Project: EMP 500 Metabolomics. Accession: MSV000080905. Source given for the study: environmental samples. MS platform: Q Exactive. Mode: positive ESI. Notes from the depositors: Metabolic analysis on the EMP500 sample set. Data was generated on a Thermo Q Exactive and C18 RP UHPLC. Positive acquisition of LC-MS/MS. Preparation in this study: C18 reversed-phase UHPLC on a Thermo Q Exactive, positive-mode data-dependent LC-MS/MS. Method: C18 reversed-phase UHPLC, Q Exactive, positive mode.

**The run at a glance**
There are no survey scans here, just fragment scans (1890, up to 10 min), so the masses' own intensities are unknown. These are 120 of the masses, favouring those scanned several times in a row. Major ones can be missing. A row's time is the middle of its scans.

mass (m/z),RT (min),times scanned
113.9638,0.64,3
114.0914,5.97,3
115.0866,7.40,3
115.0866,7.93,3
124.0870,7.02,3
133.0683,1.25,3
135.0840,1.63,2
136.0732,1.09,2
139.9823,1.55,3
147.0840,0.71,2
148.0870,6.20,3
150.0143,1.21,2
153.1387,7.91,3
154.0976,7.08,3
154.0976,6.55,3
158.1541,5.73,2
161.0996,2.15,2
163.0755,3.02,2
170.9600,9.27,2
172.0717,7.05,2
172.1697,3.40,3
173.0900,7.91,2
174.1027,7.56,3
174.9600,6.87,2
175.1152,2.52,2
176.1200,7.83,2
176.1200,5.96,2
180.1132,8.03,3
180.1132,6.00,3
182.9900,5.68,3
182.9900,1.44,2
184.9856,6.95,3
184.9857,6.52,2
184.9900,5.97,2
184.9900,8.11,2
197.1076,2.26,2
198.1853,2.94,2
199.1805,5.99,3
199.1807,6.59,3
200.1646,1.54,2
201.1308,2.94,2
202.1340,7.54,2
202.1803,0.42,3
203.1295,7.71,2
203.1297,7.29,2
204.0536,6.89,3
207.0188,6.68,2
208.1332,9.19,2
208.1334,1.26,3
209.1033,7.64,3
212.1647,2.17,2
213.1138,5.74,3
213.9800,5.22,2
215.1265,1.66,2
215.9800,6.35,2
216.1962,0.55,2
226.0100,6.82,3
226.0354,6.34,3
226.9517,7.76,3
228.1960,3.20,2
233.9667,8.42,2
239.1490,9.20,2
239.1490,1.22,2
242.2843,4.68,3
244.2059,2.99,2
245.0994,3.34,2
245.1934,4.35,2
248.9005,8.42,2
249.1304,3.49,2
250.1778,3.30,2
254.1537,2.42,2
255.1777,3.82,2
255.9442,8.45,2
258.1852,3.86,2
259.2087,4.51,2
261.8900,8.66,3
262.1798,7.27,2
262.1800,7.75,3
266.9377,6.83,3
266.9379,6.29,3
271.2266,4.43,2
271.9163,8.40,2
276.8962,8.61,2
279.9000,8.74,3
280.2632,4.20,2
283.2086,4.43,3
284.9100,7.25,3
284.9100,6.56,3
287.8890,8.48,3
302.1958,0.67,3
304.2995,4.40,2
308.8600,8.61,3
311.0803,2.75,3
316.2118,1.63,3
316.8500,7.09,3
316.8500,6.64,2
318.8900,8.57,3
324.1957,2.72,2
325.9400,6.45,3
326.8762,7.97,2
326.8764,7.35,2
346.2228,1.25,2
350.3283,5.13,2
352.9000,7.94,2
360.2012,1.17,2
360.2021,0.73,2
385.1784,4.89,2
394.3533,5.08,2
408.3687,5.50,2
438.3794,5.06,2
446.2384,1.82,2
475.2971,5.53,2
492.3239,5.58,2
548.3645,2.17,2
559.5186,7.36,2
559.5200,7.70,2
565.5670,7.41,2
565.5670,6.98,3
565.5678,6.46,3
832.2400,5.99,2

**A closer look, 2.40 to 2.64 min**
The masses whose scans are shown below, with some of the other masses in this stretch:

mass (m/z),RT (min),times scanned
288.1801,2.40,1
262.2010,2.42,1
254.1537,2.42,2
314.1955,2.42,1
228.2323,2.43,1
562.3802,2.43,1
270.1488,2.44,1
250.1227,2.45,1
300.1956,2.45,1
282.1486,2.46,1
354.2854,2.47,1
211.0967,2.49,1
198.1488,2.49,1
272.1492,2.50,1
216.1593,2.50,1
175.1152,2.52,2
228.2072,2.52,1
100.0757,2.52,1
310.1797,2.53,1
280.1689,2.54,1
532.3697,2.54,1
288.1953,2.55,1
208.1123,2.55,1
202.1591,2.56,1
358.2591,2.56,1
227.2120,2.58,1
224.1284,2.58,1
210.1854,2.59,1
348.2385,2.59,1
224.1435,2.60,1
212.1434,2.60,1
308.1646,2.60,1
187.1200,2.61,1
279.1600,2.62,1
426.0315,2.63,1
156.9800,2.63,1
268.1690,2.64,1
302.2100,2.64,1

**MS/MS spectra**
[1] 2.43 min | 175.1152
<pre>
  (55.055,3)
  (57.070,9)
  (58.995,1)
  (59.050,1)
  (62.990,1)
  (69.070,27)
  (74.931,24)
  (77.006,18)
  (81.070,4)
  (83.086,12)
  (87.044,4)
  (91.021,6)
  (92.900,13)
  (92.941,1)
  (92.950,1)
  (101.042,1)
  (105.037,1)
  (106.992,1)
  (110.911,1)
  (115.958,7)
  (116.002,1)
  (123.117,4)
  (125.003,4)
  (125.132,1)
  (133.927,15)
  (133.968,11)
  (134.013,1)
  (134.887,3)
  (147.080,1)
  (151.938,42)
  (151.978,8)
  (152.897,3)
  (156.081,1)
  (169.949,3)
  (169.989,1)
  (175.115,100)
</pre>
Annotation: Ion formula probably C9H19OS+.

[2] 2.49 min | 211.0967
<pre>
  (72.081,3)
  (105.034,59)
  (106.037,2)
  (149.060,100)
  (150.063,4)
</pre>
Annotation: Tentatively 2-(2-Hydroxyethoxy)ethyl benzoate, O=C(OCCOCCO)c1ccccc1 (C11H14O4, [M+H]+). Class: Benzene and substituted derivatives.
Possible structures for C11H14O4 [M+H]+ (probability):
- 2-(2-Hydroxyethoxy)ethyl benzoate, O=C(OCCOCCO)c1ccccc1, p=0.68
- something else, p=0.32
Peak formulas, by exact mass:
- m/z 105.034 C7H5O+ loss of C4H10O3
- m/z 149.060 C9H9O2+ loss of C2H6O2

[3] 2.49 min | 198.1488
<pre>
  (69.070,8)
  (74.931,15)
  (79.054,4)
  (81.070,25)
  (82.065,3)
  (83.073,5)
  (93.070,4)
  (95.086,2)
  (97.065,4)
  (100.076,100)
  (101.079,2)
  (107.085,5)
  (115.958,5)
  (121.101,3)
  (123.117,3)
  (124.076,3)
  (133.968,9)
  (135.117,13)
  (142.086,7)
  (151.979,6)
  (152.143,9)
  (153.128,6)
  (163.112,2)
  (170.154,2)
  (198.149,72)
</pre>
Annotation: Ion formula C11H20NO2+; adduct and structure open.
Peak formulas, by exact mass:
- m/z 69.070 C5H9+ loss of C6H11NO2
- m/z 79.054 C6H7+ loss of C5H13NO2
- m/z 81.070 C6H9+ loss of C5H11NO2
- m/z 93.070 C7H9+ loss of C4H11NO2
- m/z 100.076 C5H10NO+ loss of C6H10O
- m/z 107.085 C8H11+ loss of C3H9NO2
- m/z 135.117 C10H15+ loss of CH5NO2
- m/z 142.086 C7H12NO2+ loss of C4H8
- m/z 152.143 C10H18N+ loss of CH2O2
- m/z 153.128 C10H17O+ loss of CH3NO
- m/z 198.149 precursor

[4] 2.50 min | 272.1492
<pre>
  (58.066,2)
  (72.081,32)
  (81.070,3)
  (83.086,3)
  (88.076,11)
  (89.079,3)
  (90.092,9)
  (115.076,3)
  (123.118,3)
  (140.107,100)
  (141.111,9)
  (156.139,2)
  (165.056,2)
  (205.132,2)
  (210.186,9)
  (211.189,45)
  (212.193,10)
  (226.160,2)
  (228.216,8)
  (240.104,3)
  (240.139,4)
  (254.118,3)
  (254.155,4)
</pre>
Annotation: Ion formula probably C13H22NO5+.
Peak formulas, by exact mass:
- m/z 72.081 C4H10N+
- m/z 88.076 C4H10NO+ loss of C9H12O4
- m/z 90.092 C4H12NO+ loss of C9H10O4
- m/z 140.107 C8H14NO+ loss of C5H8O4

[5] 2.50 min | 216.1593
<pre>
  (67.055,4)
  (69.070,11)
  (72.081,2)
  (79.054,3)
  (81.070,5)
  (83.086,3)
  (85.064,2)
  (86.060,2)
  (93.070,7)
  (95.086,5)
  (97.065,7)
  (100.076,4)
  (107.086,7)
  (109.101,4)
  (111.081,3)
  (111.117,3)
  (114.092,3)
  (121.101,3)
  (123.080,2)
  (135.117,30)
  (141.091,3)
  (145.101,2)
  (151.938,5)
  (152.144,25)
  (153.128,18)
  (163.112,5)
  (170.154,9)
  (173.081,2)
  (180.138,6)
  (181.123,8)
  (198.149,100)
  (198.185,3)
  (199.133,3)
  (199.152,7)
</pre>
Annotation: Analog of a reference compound (CCCC(C)CC(CN)CC(=O)O); mass difference +27.9949, +CO. Ion C11H22NO3+, neutral C11H21NO3. The scaffold is a hypothesis.
Peak formulas, by exact mass:
- m/z 67.055 C5H7+ loss of C6H15NO3
- m/z 69.070 C5H9+ loss of C6H13NO3
- m/z 79.054 C6H7+
- m/z 81.070 C6H9+ loss of C5H13NO3
- m/z 83.086 C6H11+ loss of C5H11NO3
- m/z 85.064 C5H9O+ loss of C6H13NO2
- m/z 93.070 C7H9+
- m/z 95.086 C7H11+ loss of C4H11NO3
- m/z 97.065 C6H9O+ loss of C5H13NO2
- m/z 100.076 C5H10NO+ loss of C6H12O2
- m/z 107.086 C8H11+
- m/z 109.101 C8H13+ loss of C3H9NO3
- m/z 111.081 C7H11O+ loss of C4H11NO2
- m/z 111.117 C8H15+ loss of C3H7NO3
- m/z 123.080 C8H11O+
- m/z 135.117 C10H15+
- m/z 152.144 C10H18N+ loss of CH2O2 + H2O
- m/z 153.128 C10H17O+ loss of CH5NO2
- m/z 163.112 C11H15O+ loss of 2 H2O + NH3
- m/z 170.154 C10H20NO+ loss of CH2O2
- m/z 180.138 C11H18NO+ loss of 2 H2O
- m/z 181.123 C11H17O2+ loss of H2O + NH3
- m/z 198.149 C11H20NO2+ loss of H2O
- m/z 199.133 C11H19O3+ loss of NH3

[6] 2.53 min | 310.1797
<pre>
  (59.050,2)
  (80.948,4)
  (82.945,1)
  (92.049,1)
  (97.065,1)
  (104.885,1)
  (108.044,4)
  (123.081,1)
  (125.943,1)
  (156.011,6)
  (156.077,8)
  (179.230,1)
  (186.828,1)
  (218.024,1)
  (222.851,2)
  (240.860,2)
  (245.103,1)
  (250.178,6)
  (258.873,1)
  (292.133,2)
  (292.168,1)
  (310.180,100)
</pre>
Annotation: Ion formula C18H25NNaO2+; adduct and structure open. Another ion of the same compound would help confirm this.

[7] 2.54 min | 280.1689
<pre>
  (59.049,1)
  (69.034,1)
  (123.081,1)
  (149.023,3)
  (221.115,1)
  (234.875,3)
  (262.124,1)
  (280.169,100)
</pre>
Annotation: Ion formula probably C19H22NO+. A better scan would help confirm this.

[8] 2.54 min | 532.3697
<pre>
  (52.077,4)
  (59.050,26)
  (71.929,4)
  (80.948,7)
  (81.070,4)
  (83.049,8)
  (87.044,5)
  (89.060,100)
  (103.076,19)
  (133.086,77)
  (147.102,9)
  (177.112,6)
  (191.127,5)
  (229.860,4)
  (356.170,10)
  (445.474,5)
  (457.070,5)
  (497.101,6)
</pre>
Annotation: Likely formula C24H50O11 ([M+NH4]+, ion C24H54NO11+).
Possible structures for C24H50O11 [M+NH4]+ (probability):
- COCCOCCOCCOCCOCCOCCOCCOCCOCCOCCOC(C)C, p=0.17
- something else, p=0.83
Peak formulas, by exact mass:
- m/z 59.050 C3H7O+
- m/z 81.070 C6H9+
- m/z 83.049 C5H7O+
- m/z 87.044 C4H7O2+
- m/z 89.060 C4H9O2+
- m/z 103.076 C5H11O2+
- m/z 133.086 C6H13O3+
- m/z 147.102 C7H15O3+
- m/z 177.112 C8H17O4+
- m/z 191.127 C9H19O4+

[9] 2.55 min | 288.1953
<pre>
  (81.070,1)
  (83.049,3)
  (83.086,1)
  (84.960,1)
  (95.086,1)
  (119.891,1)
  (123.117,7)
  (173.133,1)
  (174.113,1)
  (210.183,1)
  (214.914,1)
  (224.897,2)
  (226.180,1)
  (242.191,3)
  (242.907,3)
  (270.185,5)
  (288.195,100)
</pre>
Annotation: Ion formula C18H26NO2+; adduct and structure open.
Peak formulas, by exact mass:
- m/z 81.070 C6H9+
- m/z 83.049 C5H7O+
- m/z 83.086 C6H11+
- m/z 95.086 C7H11+ loss of C11H15NO2
- m/z 123.117 C9H15+ loss of C9H11NO2
- m/z 173.133 C13H17+ loss of C5H9NO2
- m/z 242.191 C17H24N+ loss of CH2O2
- m/z 270.185 C18H24NO+ loss of H2O
- m/z 288.195 precursor

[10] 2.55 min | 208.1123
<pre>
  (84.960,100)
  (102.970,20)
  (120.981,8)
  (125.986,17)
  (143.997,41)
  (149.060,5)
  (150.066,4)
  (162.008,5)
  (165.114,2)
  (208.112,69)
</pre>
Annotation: Ion formula probably C15H14N+. A better scan would help confirm this. Some main peaks are unassigned, so the spectrum may be mixed.

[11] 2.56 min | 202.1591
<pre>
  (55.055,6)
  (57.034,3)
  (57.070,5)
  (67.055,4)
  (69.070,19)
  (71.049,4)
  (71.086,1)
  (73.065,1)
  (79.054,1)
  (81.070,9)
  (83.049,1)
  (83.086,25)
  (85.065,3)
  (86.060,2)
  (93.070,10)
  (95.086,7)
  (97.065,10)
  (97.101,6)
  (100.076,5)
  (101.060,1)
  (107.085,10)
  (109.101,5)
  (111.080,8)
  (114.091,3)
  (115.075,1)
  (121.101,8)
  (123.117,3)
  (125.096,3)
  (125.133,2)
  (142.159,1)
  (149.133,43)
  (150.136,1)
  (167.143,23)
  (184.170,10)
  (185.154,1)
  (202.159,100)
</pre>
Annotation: Small ions: 149.133 C11H17+, 123.117 C9H15+, 121.101 C9H13+, 109.101 C8H13+, 107.085 C8H11+, 97.101 C7H13+, 95.086 C7H11+, 93.070 C7H9+, 83.086 C6H11+, 81.070 C6H9+, 69.070 C5H9+, 67.055 C5H7+, 57.070 C4H9+, 55.055 C4H7+.

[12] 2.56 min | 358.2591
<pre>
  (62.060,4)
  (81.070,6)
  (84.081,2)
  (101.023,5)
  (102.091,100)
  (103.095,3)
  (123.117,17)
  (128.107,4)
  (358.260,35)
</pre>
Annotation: Ion formula probably C19H36NO5+.
Possible structures for C19H35NO5 [M+H]+ (probability):
- CCCCOC(=O)CCC(=O)OC1CC(C)(C)N(CCO)C(C)(C)C1 (in silico), p=0.12
- something else, p=0.88
Peak formulas, by exact mass:
- m/z 62.060 C2H8NO+
- m/z 81.070 C6H9+
- m/z 101.023 C4H5O3+
- m/z 102.091 C5H12NO+
- m/z 123.117 C9H15+
- m/z 128.107 C7H14NO+
- m/z 358.260 precursor

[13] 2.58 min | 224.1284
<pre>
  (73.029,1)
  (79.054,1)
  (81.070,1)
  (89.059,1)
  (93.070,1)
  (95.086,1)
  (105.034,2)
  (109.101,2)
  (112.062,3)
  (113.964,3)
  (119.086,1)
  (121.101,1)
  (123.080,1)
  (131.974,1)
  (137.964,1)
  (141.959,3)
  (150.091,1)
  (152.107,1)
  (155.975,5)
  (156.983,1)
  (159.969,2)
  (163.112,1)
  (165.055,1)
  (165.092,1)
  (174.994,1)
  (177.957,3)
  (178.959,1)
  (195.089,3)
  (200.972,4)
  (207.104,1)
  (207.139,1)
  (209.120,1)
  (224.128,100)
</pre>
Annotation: Ion formula C12H18NO3+; adduct and structure open. A better scan would help confirm this.

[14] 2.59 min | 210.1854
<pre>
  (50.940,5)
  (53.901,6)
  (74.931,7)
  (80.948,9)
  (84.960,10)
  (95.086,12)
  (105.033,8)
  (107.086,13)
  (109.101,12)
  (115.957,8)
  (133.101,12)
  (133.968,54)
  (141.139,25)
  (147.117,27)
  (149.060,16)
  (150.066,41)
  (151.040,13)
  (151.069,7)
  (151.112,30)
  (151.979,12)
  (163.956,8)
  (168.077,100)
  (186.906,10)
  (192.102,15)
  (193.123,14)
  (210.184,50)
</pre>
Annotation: Ion formula probably C13H24NO+.

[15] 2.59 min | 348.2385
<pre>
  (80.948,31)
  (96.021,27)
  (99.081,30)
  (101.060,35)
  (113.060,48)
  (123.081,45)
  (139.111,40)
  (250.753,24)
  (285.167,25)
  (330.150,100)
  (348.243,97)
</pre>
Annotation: Ion formula probably C17H34NO6+. Another ion of the same compound would help confirm this.
Peak formulas, by exact mass:
- m/z 96.021 C5H4O2+•
- m/z 99.081 C6H11O+
- m/z 101.060 C5H9O2+
- m/z 113.060 C6H9O2+
- m/z 123.081 C8H11O+
- m/z 139.111 C9H15O+
- m/z 348.243 precursor

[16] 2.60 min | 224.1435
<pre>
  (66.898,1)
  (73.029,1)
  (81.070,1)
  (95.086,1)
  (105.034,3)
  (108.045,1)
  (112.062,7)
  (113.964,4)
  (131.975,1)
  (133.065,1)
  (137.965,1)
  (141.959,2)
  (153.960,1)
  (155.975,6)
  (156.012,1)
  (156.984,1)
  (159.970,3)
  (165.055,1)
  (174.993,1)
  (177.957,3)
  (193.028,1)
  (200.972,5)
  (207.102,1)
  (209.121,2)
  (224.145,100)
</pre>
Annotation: No annotation.

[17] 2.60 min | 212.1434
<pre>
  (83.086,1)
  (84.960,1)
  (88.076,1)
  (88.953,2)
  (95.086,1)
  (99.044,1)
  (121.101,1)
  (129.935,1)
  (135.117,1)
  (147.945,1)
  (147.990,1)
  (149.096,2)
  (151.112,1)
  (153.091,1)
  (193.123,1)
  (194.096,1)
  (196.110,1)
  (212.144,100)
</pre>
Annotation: Ion formula C15H18N+; adduct and structure open. A better scan would help confirm this.

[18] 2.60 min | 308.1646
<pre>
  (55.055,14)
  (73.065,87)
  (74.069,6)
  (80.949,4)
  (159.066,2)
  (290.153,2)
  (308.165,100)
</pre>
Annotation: Ion formula probably C20H22NO2+.
Peak formulas, by exact mass:
- m/z 55.055 C4H7+
- m/z 73.065 C4H9O+
- m/z 308.165 precursor

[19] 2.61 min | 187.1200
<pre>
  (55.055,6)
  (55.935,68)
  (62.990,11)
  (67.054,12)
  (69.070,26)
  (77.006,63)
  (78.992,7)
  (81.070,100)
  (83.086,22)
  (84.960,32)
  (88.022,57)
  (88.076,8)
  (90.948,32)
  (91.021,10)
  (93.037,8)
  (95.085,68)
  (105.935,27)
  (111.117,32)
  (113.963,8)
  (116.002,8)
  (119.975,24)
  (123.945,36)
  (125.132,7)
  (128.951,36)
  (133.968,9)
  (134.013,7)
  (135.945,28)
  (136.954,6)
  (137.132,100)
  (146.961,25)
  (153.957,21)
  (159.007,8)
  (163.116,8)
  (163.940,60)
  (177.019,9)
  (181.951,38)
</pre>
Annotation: Small ions: 111.117 C8H15+, 95.085 C7H11+, 88.076 C4H10NO+, 83.086 C6H11+, 81.070 C6H9+, 69.070 C5H9+, 67.054 C5H7+, 55.055 C4H7+.

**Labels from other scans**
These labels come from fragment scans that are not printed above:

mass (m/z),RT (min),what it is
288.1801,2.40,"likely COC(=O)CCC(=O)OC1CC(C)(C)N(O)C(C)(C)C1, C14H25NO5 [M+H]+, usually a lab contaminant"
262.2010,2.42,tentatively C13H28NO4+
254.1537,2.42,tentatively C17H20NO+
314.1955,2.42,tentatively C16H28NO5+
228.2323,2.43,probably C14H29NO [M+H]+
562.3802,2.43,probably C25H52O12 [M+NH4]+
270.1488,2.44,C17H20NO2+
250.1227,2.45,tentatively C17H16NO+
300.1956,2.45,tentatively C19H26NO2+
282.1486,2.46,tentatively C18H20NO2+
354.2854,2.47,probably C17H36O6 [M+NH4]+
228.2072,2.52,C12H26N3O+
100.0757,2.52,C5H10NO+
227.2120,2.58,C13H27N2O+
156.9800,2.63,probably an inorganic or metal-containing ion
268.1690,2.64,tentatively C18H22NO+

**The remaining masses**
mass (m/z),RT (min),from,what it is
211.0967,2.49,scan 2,"tentatively 2-(2-Hydroxyethoxy)ethyl benzoate, C11H14O4 [M+H]+, usually a lab contaminant"
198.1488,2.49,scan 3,C11H20NO2+
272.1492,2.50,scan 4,tentatively C13H22NO5+
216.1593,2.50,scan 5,C11H22NO3+
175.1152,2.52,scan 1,tentatively C9H19OS+
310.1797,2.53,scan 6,probably C18H25NNaO2+
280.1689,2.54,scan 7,tentatively C19H22NO+
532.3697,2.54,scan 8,probably C24H50O11 [M+NH4]+
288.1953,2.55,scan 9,C18H26NO2+
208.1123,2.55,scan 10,tentatively C15H14N+ (the spectrum may be mixed)
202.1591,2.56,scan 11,no label
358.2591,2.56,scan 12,tentatively C19H36NO5+
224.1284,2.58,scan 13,probably C12H18NO3+
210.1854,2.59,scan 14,tentatively C13H24NO+
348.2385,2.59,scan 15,tentatively C17H34NO6+
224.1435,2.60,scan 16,no label
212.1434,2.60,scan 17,probably C15H18N+
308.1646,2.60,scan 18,tentatively C20H22NO2+
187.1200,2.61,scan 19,no label
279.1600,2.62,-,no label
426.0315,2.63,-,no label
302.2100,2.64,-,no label